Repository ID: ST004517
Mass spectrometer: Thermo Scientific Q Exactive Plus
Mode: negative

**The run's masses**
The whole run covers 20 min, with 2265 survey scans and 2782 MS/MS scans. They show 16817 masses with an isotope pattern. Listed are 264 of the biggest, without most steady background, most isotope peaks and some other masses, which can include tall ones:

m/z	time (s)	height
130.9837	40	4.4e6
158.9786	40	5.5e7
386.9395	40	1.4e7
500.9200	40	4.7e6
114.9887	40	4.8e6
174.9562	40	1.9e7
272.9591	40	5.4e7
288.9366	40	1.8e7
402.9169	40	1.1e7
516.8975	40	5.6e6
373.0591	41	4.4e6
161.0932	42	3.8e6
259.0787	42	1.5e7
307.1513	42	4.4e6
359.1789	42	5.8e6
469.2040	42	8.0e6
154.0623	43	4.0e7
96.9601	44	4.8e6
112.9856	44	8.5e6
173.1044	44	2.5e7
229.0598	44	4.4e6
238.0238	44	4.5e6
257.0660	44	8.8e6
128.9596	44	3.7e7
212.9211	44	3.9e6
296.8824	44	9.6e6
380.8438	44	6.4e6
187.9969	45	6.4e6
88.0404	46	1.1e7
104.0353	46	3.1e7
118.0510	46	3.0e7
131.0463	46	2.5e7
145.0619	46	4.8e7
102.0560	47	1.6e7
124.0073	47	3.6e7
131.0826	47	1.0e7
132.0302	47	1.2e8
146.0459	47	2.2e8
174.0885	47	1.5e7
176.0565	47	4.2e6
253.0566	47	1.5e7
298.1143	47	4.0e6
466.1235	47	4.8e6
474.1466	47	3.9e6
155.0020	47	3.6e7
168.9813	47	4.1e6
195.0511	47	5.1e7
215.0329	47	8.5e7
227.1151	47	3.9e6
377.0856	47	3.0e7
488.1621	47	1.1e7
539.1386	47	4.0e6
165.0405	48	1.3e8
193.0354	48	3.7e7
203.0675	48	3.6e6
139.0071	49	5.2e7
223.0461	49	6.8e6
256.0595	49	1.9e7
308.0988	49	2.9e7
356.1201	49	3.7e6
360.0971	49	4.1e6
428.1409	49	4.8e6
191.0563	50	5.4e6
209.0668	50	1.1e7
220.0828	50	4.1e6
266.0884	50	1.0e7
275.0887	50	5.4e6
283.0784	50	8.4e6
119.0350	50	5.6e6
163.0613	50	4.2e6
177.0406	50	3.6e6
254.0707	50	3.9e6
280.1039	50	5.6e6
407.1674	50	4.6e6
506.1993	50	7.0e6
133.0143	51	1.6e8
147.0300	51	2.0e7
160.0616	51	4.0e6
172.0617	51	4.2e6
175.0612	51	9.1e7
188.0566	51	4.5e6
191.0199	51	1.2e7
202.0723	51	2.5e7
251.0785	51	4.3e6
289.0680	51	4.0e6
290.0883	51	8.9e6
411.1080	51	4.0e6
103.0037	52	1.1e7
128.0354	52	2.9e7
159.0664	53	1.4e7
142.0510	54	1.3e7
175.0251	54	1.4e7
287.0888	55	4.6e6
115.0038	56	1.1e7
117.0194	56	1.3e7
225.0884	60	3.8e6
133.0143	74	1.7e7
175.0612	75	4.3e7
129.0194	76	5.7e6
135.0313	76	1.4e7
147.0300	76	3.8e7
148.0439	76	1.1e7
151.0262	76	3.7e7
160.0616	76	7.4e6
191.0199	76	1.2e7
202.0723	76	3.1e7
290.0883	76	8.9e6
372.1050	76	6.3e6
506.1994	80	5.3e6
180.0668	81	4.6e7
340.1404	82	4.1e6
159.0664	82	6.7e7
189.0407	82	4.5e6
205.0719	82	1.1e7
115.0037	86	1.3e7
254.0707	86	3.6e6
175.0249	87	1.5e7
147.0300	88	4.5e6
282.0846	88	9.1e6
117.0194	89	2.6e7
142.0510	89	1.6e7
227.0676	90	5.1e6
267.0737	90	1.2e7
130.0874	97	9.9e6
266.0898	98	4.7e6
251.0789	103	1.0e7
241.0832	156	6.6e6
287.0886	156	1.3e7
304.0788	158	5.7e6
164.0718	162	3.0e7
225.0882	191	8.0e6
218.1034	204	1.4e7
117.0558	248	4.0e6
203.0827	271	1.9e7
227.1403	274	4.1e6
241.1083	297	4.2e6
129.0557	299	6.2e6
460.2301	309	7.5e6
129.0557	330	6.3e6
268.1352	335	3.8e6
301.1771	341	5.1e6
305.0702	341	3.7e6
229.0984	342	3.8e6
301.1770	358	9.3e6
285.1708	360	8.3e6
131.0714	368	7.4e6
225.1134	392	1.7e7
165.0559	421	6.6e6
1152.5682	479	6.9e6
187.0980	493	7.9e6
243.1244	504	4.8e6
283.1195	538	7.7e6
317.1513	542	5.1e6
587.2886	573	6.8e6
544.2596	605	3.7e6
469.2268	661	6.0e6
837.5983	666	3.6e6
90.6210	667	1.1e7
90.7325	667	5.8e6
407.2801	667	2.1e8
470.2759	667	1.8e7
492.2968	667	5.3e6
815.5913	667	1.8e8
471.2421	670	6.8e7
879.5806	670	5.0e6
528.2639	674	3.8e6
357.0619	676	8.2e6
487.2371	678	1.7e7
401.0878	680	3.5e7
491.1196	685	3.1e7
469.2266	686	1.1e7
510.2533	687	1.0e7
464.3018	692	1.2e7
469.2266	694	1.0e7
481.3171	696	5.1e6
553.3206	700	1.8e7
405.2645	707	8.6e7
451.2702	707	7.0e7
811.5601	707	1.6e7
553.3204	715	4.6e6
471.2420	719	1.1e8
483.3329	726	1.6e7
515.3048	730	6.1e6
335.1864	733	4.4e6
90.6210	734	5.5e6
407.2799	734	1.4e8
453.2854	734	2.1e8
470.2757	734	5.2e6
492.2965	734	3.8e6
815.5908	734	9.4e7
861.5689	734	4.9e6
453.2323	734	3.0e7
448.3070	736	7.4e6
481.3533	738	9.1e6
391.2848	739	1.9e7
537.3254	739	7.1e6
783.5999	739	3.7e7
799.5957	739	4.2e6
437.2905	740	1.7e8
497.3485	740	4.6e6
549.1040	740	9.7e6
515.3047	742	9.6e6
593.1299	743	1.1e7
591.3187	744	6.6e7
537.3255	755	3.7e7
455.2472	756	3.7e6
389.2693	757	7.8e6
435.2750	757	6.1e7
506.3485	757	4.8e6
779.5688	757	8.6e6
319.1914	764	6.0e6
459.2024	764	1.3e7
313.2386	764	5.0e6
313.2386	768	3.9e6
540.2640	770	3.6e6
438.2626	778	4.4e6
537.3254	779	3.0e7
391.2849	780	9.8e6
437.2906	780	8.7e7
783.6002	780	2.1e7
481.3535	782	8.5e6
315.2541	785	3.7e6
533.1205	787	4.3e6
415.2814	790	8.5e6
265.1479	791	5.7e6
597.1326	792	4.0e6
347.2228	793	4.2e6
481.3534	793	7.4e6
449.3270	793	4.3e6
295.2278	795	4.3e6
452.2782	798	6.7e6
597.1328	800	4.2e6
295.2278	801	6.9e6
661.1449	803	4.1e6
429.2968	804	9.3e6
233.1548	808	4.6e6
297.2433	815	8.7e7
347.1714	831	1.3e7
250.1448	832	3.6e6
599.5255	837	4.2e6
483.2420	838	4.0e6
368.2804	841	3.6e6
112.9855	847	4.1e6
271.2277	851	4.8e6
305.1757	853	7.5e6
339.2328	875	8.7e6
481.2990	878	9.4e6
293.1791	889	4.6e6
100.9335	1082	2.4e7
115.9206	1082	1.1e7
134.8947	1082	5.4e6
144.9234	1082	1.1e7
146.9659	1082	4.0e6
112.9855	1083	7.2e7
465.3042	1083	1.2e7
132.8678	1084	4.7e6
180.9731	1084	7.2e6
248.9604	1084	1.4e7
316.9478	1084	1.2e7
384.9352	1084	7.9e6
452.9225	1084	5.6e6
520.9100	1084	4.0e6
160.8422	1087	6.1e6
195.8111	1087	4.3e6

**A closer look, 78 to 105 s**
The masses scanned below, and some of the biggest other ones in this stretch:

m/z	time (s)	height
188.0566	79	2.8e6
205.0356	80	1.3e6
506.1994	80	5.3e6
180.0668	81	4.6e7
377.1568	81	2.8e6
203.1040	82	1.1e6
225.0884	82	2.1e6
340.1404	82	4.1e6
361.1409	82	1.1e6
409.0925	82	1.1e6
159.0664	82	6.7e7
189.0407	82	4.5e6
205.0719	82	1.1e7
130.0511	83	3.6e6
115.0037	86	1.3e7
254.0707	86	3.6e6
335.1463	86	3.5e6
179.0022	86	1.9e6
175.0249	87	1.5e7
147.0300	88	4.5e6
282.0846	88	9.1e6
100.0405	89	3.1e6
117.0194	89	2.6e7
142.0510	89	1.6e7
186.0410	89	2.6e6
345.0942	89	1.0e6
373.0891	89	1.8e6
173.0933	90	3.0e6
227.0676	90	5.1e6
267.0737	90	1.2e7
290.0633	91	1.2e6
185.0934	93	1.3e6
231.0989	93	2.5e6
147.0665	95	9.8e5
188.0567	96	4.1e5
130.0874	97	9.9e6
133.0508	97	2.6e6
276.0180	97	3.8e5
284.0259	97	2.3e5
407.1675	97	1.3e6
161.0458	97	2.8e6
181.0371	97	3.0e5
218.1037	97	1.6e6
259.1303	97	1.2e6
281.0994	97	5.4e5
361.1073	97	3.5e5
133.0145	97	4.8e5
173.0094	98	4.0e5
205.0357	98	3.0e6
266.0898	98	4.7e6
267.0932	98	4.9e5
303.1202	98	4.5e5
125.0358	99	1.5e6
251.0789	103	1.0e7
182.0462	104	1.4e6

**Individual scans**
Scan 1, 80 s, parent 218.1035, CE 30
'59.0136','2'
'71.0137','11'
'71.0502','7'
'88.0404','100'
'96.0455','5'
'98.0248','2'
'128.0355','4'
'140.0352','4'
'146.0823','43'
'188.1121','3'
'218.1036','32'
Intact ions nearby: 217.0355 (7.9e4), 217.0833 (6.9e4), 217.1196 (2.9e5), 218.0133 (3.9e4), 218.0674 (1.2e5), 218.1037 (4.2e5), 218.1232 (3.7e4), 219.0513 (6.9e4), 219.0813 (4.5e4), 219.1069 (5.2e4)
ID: pantothenic acid, C9H17NO5, [M-H]-, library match (level 2). SMILES CC(C)(CO)C(O)C(=O)NCCC(=O)O No standard was run, so an isomer is possible. Belongs to Organic oxygen compounds / Organooxygen compounds.
Peak assignments:
  218.1036 precursor
  146.0823 C6H12NO3- (piece *NC(=O)C(O)C(C)(C)CO)
  88.0404 C3H6NO2-
  71.0502 C4H7O- (piece *C(C)(C)CO)
  71.0137 C3H3O2-
  59.0136 C2H3O2- acetate or sugar cross-ring ion

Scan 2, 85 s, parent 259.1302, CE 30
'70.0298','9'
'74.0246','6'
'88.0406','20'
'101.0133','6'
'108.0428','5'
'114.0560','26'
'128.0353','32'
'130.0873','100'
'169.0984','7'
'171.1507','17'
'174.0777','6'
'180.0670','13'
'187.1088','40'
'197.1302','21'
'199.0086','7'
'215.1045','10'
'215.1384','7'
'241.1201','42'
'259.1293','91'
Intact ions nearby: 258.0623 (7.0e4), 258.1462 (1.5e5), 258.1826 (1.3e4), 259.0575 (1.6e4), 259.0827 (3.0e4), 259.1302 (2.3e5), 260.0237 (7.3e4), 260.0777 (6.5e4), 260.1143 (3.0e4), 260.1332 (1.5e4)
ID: Ion formula C11H19N2O5-; adduct and structure open. Likely class: Carboxylic acids and derivatives.
Peak assignments:
  259.1293 precursor
  241.1201 C11H17N2O4-
  215.1045 C9H15N2O4-
  197.1302 C10H17N2O2-
  187.1088 C8H15N2O3-
  180.0670 C9H10NO3-
  174.0777 C7H12NO4-
  171.1507 C9H19N2O-
  169.0984 C8H13N2O2-
  130.0873 C6H12NO2-
  128.0353 C5H6NO3-
  114.0560 C5H8NO2-
  88.0406 C3H6NO2-
  74.0246 C2H4NO2-
  70.0298 C3H4NO-

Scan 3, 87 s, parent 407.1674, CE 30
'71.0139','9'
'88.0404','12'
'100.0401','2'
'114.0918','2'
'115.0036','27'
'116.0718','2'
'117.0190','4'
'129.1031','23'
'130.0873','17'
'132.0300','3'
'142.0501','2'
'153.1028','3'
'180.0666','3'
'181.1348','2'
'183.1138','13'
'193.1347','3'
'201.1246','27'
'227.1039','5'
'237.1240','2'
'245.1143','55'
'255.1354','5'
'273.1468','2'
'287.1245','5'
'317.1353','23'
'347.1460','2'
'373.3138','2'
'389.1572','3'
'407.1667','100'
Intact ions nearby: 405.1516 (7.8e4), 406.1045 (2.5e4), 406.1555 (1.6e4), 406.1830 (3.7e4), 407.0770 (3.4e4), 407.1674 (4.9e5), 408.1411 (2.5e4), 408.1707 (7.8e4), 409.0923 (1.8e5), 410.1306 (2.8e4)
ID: Ion C16H27N2O10-, likely [M-H]- of C16H28N2O10; structure open. Likely class: Carboxylic acids and derivatives.
Candidates for C16H28N2O10 [M-H]-, with the chance of each:
  N-(1-deoxyfructos-1-yl)-isoleucyl-aspartate, CCC(C)C(NCC1(O)OCC(O)C(O)C1O)C(=O)NC(CC(=O)O)C(=O)O: 0.18
  something else: 0.82
Peak assignments:
  407.1667 precursor
  389.1572 C16H25N2O9-
  317.1353 C13H21N2O7-
  287.1245 C12H19N2O6-
  255.1354 C12H19N2O4-
  245.1143 C10H17N2O5-
  227.1039 C10H15N2O4-
  201.1246 C9H17N2O3-
  193.1347 C11H17N2O-
  183.1138 C9H15N2O2-
  180.0666 C9H10NO3-
  153.1028 C8H13N2O-
  142.0501 C6H8NO3-
  132.0300 C4H6NO4-
  130.0873 C6H12NO2-
  129.1031 C6H13N2O-
  117.0190 C4H5O4-
  115.0036 C4H3O4-
  88.0404 C3H6NO2-
  71.0139 C3H3O2-

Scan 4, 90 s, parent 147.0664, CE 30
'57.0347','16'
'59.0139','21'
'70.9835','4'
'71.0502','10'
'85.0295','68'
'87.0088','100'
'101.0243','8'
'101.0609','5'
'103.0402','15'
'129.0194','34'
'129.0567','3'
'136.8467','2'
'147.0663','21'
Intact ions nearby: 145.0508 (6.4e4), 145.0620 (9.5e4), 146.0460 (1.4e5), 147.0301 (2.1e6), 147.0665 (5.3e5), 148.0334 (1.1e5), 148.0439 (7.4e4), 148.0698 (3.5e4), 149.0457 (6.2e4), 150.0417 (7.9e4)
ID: Ion formula C6H11O4-; adduct and structure open.
Peak assignments:
  147.0663 precursor
  103.0402 C4H7O3-
  101.0609 C5H9O2-
  101.0243 C4H5O3-
  87.0088 C3H3O3-
  85.0295 C4H5O2-
  71.0502 C4H7O-
  59.0139 C2H3O2-
  57.0347 C3H5O-

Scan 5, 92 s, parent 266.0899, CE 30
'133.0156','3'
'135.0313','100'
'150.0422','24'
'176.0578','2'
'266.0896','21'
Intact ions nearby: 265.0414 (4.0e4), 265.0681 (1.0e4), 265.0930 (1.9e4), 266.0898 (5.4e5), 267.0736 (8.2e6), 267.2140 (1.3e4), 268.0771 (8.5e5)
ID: Ion C10H12N5O4-, likely [M-H]- of C10H13N5O4; structure open.
Peak assignments:
  266.0896 precursor
  150.0422 C5H4N5O-
  135.0313 C5H3N4O-

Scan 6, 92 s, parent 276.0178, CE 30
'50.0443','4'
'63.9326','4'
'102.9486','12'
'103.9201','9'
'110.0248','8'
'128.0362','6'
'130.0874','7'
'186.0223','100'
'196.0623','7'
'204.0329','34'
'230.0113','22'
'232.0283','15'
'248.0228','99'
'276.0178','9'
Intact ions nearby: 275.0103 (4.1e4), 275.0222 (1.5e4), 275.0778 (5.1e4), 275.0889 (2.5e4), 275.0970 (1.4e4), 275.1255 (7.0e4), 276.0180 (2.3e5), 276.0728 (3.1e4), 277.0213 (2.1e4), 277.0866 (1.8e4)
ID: Best ion formula, uncertain: C9H10NO7S-.
Peak assignments:
  276.0178 precursor
  248.0228 C8H10NO6S-
  232.0283 C8H10NO5S-
  204.0329 C7H10NO4S-
  196.0623 C9H10NO4-
  186.0223 C7H8NO3S-
  128.0362 C5H6NO3-
  110.0248 C5H4NO2-

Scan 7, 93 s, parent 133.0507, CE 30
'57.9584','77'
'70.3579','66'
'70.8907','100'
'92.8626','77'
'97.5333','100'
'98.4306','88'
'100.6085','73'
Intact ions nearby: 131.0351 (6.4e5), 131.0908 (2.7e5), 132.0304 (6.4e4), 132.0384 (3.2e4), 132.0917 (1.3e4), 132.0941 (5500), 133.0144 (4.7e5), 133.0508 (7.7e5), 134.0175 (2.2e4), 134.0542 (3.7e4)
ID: Ion formula C5H9O4-; adduct and structure open. Some main peaks are unassigned, so the spectrum may be mixed.

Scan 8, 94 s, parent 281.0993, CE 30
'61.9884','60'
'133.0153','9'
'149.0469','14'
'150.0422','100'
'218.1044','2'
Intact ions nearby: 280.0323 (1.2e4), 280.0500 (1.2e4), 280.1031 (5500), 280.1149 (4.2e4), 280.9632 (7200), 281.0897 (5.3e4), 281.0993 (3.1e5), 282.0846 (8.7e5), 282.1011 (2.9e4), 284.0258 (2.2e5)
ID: This mass peaks at the same time as that of scan 1, and together they fit one molecule, C9H17NO5, as [M-H]- there and [M+NO3]- here. From this scan alone: Ranked ion formulas (unconfirmed): C10H21N2O3S2- 0.30.

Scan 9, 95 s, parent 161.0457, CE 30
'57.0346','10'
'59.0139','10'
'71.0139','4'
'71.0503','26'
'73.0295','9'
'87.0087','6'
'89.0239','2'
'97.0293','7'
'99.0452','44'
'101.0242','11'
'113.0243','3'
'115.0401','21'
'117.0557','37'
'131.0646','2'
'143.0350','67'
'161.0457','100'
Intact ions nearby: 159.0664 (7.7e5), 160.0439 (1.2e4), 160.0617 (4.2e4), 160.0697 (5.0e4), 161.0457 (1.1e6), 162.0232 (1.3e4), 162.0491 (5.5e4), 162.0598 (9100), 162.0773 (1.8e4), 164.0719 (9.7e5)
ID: Ion formula C6H9O5-; adduct and structure open. Likely class: Fatty Acyls.
Peak assignments:
  161.0457 precursor
  143.0350 C6H7O4-
  117.0557 C5H9O3-
  115.0401 C5H7O3-
  113.0243 C5H5O3-
  101.0242 C4H5O3-
  99.0452 C5H7O2-
  97.0293 C5H5O2-
  87.0087 C3H3O3-
  73.0295 C3H5O2-
  71.0503 C4H7O-
  71.0139 C3H3O2-
  59.0139 C2H3O2-
  57.0346 C3H5O-

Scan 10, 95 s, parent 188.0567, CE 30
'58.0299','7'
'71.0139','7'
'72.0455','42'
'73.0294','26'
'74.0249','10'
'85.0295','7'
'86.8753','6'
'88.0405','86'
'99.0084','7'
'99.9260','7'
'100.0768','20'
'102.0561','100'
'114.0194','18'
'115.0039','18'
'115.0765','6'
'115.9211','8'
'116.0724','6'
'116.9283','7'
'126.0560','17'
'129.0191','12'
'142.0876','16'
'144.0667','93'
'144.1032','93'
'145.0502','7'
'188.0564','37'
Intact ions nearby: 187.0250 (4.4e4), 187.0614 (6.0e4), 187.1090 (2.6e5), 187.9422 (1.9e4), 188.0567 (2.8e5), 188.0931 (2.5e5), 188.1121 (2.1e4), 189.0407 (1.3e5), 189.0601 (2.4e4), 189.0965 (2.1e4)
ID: Ion formula C7H10NO5-; adduct and structure open. Likely class: Carboxylic acids and derivatives.
Peak assignments:
  188.0564 precursor
  145.0502 C6H9O4-
  144.0667 C6H10NO3-
  129.0191 C5H5O4-
  126.0560 C6H8NO2-
  116.0724 C5H10NO2-
  115.0039 C4H3O4-
  114.0194 C4H4NO3-
  102.0561 C4H8NO2-
  100.0768 C5H10NO-
  99.0084 C4H3O3-
  88.0405 C3H6NO2-
  85.0295 C4H5O2-
  74.0249 C2H4NO2-
  73.0294 C3H5O2-
  72.0455 C3H6NO-
  71.0139 C3H3O2-
  58.0299 C2H4NO-

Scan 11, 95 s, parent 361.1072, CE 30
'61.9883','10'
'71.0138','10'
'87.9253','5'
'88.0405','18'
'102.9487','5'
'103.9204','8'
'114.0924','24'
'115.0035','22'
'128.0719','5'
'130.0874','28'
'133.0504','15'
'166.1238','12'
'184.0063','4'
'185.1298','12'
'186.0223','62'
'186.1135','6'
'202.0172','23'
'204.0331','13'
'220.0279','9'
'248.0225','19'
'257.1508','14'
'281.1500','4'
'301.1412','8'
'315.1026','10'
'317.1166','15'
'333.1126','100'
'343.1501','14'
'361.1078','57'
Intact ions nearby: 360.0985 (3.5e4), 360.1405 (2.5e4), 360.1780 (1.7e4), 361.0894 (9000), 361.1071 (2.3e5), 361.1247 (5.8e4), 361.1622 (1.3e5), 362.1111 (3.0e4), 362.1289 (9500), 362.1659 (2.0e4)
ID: Precursor loses CO to 333.1126, CO2 to 317.1166. Ranked ion formulas (unconfirmed): C14H21N2O7S- 0.57. If C14H21N2O7S-: assigned product ions: 333.1126 C13H21N2O6S-, 317.1166 C13H21N2O5S-, 315.1026 C13H19N2O5S-, 301.1412 C13H21N2O6-, 281.1500 C14H21N2O4-, 257.1508 C12H21N2O4-, 248.0225 C8H10NO6S-, 220.0279 C7H10NO5S-, 204.0331 C7H10NO4S-, 202.0172 C7H8NO4S-, 186.1135 C9H16NO3-, 185.1298 C9H17N2O2-, 166.1238 C10H16NO-, 133.0504 C5H9O4-, 130.0874 C6H12NO2-, 128.0719 C6H10NO2-, 115.0035 C4H3O4-, 114.0924 C6H12NO-, 88.0405 C3H6NO2-, 71.0138 C3H3O2-.

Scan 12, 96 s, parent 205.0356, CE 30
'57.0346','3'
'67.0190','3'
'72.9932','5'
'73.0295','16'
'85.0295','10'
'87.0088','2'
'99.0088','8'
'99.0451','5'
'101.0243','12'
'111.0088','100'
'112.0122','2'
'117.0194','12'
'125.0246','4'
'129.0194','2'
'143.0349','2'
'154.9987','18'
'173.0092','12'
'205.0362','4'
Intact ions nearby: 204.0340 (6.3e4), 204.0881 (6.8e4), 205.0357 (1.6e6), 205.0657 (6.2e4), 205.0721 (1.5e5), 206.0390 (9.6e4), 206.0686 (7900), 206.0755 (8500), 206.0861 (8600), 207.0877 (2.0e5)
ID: Ion C7H9O7-, likely [M-H]- of C7H10O7; structure open. Likely class: Carboxylic acids and derivatives.
Peak assignments:
  205.0362 precursor
  173.0092 C6H5O6-
  125.0246 C6H5O3-
  117.0194 C4H5O4-
  111.0088 C5H3O3-
  101.0243 C4H5O3-
  99.0451 C5H7O2-
  99.0088 C4H3O3-
  85.0295 C4H5O2-
  73.0295 C3H5O2-
  72.9932 C2HO3-

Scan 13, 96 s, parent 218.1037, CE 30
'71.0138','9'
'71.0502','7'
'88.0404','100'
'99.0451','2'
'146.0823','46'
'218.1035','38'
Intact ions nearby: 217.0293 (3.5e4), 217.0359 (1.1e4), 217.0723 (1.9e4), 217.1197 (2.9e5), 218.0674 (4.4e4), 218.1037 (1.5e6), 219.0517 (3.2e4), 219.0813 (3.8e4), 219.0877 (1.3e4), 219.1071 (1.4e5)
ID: C9H17NO5, seen as [M-H]-. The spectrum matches pantothenic acid, CC(C)(CO)C(O)C(=O)NCCC(=O)O (MSI level 2). Regioisomers cannot be ruled out by MS2. Belongs to Organooxygen compounds.
Peak assignments:
  218.1035 precursor
  146.0823 C6H12NO3- (piece *NC(=O)C(O)C(C)(C)CO)
  99.0451 C5H7O2-
  88.0404 C3H6NO2-
  71.0502 C4H7O- (piece *C(C)(C)CO)
  71.0138 C3H3O2-

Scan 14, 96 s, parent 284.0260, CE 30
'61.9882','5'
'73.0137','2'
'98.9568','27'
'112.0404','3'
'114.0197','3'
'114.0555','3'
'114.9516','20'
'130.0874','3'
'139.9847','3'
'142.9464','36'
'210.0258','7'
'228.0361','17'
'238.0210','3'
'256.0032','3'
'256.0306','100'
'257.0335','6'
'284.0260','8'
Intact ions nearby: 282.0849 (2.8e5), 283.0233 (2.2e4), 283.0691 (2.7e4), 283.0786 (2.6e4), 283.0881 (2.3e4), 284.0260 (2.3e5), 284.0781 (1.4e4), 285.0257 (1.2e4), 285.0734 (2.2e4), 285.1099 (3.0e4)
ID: Precursor loses CO to 256.0306. Ranked ion formulas (unconfirmed): C10H13Cl2FNO3- 0.35.

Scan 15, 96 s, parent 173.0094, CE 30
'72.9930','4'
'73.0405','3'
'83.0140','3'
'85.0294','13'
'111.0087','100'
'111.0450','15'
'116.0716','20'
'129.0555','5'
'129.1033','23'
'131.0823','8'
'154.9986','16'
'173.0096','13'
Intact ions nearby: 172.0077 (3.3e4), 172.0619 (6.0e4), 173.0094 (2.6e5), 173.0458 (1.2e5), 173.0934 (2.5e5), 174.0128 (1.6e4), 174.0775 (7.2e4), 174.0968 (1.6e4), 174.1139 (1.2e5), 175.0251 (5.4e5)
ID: Elutes with scan 12, whose fragments include this mass, so it may be a piece formed before the scan. From this scan alone: Ion C6H5O6-, likely [M-H]- of C6H6O6; structure open. The spectrum may be mixed.
Candidates, with the chance of each:
  Citric acid, O=C(O)CC(O)(CC(=O)O)C(=O)O as [M-H-H2O]-: 0.07
  4-hydroxy-2,6-dioxooxane-4-carboxylic acid, O=C1CC(O)(C(=O)O)CC(=O)O1 as [M-H]- (in silico): 0.05
  Aconitic acid, O=C(O)C=C(CC(=O)O)C(=O)O as [M-H]-: 0.04
  3,4-dihydroxyhexa-2,4-dienedioic acid, O=C(O)C=C(O)C(O)=CC(=O)O as [M-H]-: 0.03
  something else: 0.81
Peak assignments:
  173.0096 precursor
  111.0087 C5H3O3-
  85.0294 C4H5O2-
  72.9930 C2HO3-

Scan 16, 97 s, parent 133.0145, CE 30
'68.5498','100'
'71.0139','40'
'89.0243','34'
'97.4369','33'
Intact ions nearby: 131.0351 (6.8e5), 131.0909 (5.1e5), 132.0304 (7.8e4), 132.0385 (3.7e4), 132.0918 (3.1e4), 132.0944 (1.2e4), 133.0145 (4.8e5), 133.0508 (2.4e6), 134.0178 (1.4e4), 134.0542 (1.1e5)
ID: Ion formula C4H5O5-; adduct and structure open. A better scan would help confirm this. Some main peaks are unassigned, so the spectrum may be mixed. The spectrum may be mixed.

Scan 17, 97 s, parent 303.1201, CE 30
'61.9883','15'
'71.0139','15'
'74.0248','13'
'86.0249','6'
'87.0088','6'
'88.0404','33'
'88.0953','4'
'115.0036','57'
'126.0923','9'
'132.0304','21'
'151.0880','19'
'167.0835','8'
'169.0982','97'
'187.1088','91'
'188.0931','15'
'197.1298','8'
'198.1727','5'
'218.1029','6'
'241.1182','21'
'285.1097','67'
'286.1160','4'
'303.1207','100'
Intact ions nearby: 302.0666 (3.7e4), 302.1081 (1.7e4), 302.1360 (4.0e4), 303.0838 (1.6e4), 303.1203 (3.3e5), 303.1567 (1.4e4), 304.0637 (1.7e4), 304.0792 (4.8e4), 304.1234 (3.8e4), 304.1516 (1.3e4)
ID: Ion formula C12H19N2O7-; adduct and structure open. Likely class: Carboxylic acids and derivatives.
Peak assignments:
  303.1207 precursor
  285.1097 C12H17N2O6-
  218.1029 C9H16NO5-
  197.1298 C10H17N2O2-
  188.0931 C8H14NO4-
  187.1088 C8H15N2O3-
  169.0982 C8H13N2O2-
  167.0835 C8H11N2O2-
  151.0880 C8H11N2O-
  132.0304 C4H6NO4-
  126.0923 C7H12NO-
  115.0036 C4H3O4-
  88.0404 C3H6NO2-
  87.0088 C3H3O3-
  86.0249 C3H4NO2-
  74.0248 C2H4NO2-
  71.0139 C3H3O2-

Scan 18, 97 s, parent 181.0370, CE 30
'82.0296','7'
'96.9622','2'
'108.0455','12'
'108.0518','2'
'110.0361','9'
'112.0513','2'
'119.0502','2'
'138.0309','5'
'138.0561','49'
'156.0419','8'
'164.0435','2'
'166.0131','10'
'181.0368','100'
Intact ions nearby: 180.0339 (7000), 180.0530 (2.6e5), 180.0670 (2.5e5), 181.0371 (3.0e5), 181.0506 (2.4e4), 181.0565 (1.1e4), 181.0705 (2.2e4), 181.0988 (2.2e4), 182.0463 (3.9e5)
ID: Ion formula C6H5N4O3-; adduct and structure open.

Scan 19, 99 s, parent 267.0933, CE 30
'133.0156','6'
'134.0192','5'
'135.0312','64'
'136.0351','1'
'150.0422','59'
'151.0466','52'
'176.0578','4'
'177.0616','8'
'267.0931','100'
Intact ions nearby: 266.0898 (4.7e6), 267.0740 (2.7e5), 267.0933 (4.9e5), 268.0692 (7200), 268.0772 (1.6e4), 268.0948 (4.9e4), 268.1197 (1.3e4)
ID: Ion C10H12N5O4-, likely [M-H]- of C10H13N5O4; structure open. What was isolated is the M+1 isotope of that ion.

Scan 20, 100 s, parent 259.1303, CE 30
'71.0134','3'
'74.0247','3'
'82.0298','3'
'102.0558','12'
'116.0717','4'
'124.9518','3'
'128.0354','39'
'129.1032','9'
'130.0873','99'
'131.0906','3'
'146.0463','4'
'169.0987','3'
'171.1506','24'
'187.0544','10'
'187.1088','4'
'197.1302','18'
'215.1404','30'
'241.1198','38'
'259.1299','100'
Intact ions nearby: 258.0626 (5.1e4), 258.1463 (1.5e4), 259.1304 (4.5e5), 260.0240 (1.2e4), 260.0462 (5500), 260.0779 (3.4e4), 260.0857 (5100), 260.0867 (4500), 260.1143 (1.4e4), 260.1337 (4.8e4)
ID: Ion formula C11H19N2O5-; adduct and structure open. Likely class: Carboxylic acids and derivatives.
Peak assignments:
  259.1299 precursor
  241.1198 C11H17N2O4-
  215.1404 C10H19N2O3-
  197.1302 C10H17N2O2-
  187.1088 C8H15N2O3-
  171.1506 C9H19N2O-
  146.0463 C5H8NO4-
  130.0873 C6H12NO2-
  129.1032 C6H13N2O-
  128.0354 C5H6NO3-
  102.0558 C4H8NO2-

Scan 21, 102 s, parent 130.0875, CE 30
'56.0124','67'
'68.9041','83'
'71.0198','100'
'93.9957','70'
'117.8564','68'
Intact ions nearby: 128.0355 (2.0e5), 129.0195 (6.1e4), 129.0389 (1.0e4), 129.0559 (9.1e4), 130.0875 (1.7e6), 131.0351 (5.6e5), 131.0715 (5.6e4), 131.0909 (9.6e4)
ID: Ion formula C6H12NO2-; adduct and structure open. Possibly formed in the source. Some main peaks are unassigned, so the spectrum may be mixed.

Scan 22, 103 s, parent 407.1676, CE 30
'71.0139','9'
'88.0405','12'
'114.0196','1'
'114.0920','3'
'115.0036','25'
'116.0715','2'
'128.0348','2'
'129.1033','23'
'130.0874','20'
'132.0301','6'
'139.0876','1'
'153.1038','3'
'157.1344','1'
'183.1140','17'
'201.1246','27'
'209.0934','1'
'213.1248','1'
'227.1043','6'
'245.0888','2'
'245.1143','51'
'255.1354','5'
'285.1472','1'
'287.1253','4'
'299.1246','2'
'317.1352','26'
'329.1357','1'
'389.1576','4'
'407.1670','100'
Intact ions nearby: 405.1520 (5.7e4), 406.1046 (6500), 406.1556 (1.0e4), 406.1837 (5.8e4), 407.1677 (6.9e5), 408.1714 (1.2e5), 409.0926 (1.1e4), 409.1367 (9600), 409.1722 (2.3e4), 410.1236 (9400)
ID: Ion formula C16H27N2O10-; adduct and structure open. Likely class: Carboxylic acids and derivatives.
Peak assignments:
  407.1670 precursor
  389.1576 C16H25N2O9-
  317.1352 C13H21N2O7-
  299.1246 C13H19N2O6-
  287.1253 C12H19N2O6-
  255.1354 C12H19N2O4-
  245.1143 C10H17N2O5-
  227.1043 C10H15N2O4-
  201.1246 C9H17N2O3-
  183.1140 C9H15N2O2-
  153.1038 C8H13N2O-
  132.0301 C4H6NO4-
  130.0874 C6H12NO2-
  129.1033 C6H13N2O-
  116.0715 C5H10NO2-
  115.0036 C4H3O4-
  114.0920 C6H12NO-
  88.0405 C3H6NO2-
  71.0139 C3H3O2-

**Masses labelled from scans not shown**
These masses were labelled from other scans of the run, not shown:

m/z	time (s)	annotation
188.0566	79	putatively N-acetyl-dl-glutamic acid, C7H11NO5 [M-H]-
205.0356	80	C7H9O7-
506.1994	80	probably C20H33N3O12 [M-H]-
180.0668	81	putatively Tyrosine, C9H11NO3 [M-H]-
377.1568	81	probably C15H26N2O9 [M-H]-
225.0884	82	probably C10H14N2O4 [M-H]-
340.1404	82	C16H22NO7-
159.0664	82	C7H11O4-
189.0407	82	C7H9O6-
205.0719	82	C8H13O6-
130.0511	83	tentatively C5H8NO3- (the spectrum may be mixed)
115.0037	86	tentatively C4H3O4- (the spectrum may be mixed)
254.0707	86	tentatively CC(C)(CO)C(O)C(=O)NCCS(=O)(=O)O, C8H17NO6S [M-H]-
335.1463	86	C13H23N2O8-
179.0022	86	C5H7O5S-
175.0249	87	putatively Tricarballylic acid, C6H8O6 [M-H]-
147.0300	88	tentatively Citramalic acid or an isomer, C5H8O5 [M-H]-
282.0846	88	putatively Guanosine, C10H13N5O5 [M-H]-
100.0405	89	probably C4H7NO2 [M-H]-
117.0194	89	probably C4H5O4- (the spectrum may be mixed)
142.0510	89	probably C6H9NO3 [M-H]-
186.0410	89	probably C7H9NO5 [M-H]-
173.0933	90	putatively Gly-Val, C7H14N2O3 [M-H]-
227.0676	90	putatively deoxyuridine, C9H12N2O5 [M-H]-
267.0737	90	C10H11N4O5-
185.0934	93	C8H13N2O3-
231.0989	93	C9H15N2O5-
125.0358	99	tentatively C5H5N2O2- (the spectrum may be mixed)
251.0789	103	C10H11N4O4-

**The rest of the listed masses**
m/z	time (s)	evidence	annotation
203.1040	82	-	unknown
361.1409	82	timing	probably [2M-H]- of the molecule that gives 180.0668 (putatively Tyrosine)
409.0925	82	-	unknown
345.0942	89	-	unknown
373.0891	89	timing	probably [2M-H]- of the molecule that gives 186.0410 (C7H9NO5)
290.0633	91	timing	probably [M+NO3]- of the molecule that gives 227.0676 (putatively deoxyuridine)
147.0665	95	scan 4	C6H11O4-
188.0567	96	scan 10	C7H10NO5-
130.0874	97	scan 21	probably C6H12NO2- (the spectrum may be mixed)
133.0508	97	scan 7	probably C5H9O4- (the spectrum may be mixed)
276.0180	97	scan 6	tentatively C9H10NO7S-
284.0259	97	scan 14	unknown
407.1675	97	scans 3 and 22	probably C16H28N2O10 [M-H]-
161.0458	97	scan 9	C6H9O5-
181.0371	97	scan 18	probably C6H5N4O3-
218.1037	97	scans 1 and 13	putatively pantothenic acid, C9H17NO5 [M-H]-
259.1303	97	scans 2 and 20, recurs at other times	C11H19N2O5- (perhaps background, or a peak's tail)
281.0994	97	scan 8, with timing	probably [M+NO3]- of the molecule that gives 218.1037 (putatively pantothenic acid)
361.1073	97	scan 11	unknown
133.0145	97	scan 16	probably C4H5O5- (the spectrum may be mixed)
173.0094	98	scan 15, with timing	C6H5O6-, probably an in-source fragment of the molecule that gives 205.0357 (C7H10O7)
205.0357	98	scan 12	probably C7H10O7 [M-H]-
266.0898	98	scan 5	probably C10H13N5O4 [M-H]-
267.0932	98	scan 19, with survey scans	probably an isotope peak of 266.0898
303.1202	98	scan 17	C12H19N2O7-
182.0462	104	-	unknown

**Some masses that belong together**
- At 81 s, 2 masses probably come from one molecule, putatively Tyrosine (C9H11NO3): 180.0668 [M-H]- and 361.1409 [2M-H]-.
- At 89 s, 2 masses probably come from one molecule, C7H9NO5: 186.0410 [M-H]- and 373.0891 [2M-H]-.
- At 90 s, 2 masses probably come from one molecule, putatively deoxyuridine (C9H12N2O5): 227.0676 [M-H]- and 290.0633 [M+NO3]-.
- At 97 s, 2 masses probably come from one molecule, putatively pantothenic acid (C9H17NO5): 218.1037 [M-H]- and 281.0994 [M+NO3]-.
- At 98 s, 2 masses probably come from one molecule, C7H10O7: 205.0357 [M-H]- and 173.0094 fragment.